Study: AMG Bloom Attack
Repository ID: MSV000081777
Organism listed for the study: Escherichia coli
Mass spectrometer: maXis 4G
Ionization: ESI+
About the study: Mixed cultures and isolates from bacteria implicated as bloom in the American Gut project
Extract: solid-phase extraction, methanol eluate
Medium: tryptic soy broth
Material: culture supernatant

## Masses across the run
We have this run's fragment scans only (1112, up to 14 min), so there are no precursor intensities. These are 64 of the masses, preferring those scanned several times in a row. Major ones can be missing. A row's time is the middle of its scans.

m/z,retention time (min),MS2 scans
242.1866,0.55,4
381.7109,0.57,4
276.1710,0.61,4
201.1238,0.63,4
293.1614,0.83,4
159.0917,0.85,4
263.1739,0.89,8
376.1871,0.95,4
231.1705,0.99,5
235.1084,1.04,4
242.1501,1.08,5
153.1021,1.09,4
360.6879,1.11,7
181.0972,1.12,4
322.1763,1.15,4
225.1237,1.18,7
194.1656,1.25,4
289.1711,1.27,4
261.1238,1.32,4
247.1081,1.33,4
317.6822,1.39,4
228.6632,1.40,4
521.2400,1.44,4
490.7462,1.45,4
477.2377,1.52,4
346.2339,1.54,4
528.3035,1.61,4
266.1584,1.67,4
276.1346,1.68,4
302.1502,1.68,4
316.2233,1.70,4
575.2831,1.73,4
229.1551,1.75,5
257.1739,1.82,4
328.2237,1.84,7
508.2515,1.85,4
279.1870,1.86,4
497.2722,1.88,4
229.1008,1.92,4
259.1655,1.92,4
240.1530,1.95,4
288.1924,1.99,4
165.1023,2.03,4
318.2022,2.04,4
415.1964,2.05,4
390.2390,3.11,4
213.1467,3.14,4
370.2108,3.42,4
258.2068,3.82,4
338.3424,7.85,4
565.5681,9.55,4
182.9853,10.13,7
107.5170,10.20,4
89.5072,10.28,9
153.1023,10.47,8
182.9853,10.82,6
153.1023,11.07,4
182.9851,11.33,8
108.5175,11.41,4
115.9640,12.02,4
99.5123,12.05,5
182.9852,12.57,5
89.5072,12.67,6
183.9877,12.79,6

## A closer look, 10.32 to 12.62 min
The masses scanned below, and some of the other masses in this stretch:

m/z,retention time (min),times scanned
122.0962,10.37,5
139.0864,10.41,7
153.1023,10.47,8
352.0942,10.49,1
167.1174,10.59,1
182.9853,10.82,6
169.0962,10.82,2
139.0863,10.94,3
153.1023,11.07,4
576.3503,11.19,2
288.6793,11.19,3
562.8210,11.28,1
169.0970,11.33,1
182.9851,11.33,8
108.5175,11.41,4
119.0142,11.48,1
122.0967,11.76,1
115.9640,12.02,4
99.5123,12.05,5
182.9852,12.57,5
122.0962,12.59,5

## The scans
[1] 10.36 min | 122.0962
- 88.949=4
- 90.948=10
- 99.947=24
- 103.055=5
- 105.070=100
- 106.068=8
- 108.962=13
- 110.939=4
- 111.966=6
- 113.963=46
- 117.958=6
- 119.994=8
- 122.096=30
Composition C8H12N+; not identified further. Confidence 0.98. Class: Benzene and substituted derivatives.
Peak assignments:
- 122.096 precursor
- 105.070 C8H9+ loss of NH3

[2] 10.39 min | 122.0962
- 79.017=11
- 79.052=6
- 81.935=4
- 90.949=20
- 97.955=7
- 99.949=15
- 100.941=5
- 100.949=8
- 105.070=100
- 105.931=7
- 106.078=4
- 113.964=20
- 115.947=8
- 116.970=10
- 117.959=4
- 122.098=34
Composition C8H12N+; not identified further. Confidence 0.98.
Peak assignments:
- 105.070 C8H9+ loss of NH3

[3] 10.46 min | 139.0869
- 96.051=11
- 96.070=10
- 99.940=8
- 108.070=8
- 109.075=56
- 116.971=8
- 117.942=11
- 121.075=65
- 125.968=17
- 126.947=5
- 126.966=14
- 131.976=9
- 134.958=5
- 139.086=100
Likely formula C7H10N2O ([M+H]+, ion C7H11N2O+). Confidence 0.92.
Possible structures for C7H10N2O [M+H]+ (probability):
- (2,5-dimethylpyrimidin-4-yl)methanol, Cc1ncc(C)c(CO)n1: 7%
- 2-(6-methylpyrazin-2-yl)ethanol, Cc1cncc(CCO)n1: 5%
- 2-(2-methylidene-1H-pyrazin-3-yl)ethanol, C=C1NC=CN=C1CCO: 4%
- not listed: 84%
Peak assignments:
- 139.086 precursor
- 121.075 C7H9N2+ loss of H2O
- 109.075 C6H9N2+ loss of CH2O

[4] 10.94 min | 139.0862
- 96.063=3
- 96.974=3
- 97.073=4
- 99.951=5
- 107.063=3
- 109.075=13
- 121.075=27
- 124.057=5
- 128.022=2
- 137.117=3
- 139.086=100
Likely formula C7H10N2O ([M+H]+, ion C7H11N2O+). Confidence 0.92.
Possible structures for C7H10N2O [M+H]+ (probability):
- (5-cyclopropyl-1H-imidazol-2-yl)methanol, OCc1ncc(C2CC2)[nH]1: 20%
- (5-ethenyl-1-methylimidazol-2-yl)methanol, C=Cc1cnc(CO)n1C: 11%
- 3-(2-methyl-1H-imidazol-5-yl)prop-2-en-1-ol, Cc1ncc(C=CCO)[nH]1: 9%
- not listed: 60%
Peak assignments:
- 139.086 precursor
- 121.075 C7H9N2+ loss of H2O
- 109.075 C6H9N2+ loss of CH2O

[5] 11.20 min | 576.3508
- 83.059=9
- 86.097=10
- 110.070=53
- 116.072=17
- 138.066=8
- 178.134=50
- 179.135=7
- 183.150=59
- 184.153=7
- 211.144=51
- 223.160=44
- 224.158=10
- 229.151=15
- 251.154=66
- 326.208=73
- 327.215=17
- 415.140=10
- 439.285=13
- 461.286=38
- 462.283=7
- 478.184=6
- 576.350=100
Likely formula C28H45N7O6 ([M+H]+, ion C28H46N7O6+). Confidence 0.96. Class: Polypeptides.
Possible structures for C28H45N7O6 [M+H]+ (probability):
- CC(C)CC(NC(=O)C1CCCN1C(=O)C(CC(C)C)NC(=O)C(N)Cc1cnc[nH]1)C(=O)N1CCCC1C(=O)O: 13%
- CCC(C)C(NC(=O)C1CCCN1C(=O)C(NC(=O)C(N)Cc1cnc[nH]1)C(C)CC)C(=O)N1CCCC1C(=O)O (in silico): 4%
- CCC(C)C(NC(=O)C(N)Cc1cnc[nH]1)C(=O)N1CCCC1C(=O)NC(CC(C)C)C(=O)N1CCCC1C(=O)O (in silico): 3%
- not listed: 80%
Peak assignments:
- 576.350 precursor
- 439.285 C24H35N6O2+
- 251.154 C17H19N2+
- 211.144 C11H19N2O2+
- 183.150 C10H19N2O+
- 178.134 C10H16N3+
- 138.066 C6H8N3O+
- 116.072 C5H10NO2+
- 110.070 C5H8N3+
- 86.097 C5H12N+

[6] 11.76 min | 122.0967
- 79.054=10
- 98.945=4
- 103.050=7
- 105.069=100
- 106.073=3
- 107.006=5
Composition C8H12N+; not identified further. Confidence 1.00. Class: Benzene and substituted derivatives.
Peak assignments:
- 105.069 C8H9+ loss of NH3
- 79.054 C6H7+ loss of C2H5N

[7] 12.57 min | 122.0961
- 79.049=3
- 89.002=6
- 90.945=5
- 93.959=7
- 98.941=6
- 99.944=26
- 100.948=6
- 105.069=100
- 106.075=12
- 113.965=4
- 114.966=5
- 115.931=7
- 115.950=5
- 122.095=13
Composition C8H12N+; not identified further. Confidence 0.98.
Peak assignments:
- 122.095 precursor
- 105.069 C8H9+ loss of NH3

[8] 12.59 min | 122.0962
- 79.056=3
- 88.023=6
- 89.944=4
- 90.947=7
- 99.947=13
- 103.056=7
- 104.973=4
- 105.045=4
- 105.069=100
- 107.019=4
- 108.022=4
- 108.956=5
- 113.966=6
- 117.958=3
Composition C8H12N+; not identified further. Confidence 0.98. Class: Benzene and substituted derivatives.
Peak assignments:
- 105.069 C8H9+ loss of NH3

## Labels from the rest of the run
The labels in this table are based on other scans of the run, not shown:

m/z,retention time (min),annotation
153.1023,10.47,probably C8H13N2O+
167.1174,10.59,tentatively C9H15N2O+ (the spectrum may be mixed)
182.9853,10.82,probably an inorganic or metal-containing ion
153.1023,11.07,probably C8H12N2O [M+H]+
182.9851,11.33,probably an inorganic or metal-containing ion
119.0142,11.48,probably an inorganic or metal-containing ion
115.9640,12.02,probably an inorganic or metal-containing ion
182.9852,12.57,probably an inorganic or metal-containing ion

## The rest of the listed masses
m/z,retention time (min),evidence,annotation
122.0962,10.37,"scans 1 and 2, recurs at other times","C8H12N+ (perhaps background, or a peak's tail)"
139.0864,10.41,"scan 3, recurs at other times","probably C7H10N2O [M+H]+ (perhaps background, or a peak's tail)"
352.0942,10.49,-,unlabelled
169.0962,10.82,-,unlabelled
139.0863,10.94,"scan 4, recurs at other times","probably C7H10N2O [M+H]+ (perhaps background, or a peak's tail)"
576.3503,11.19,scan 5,probably C28H45N7O6 [M+H]+
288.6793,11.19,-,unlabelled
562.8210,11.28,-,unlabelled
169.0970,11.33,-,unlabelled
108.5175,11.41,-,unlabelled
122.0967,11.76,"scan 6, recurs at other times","C8H12N+ (perhaps background, or a peak's tail)"
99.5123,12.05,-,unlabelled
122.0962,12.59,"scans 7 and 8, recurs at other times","C8H12N+ (perhaps background, or a peak's tail)"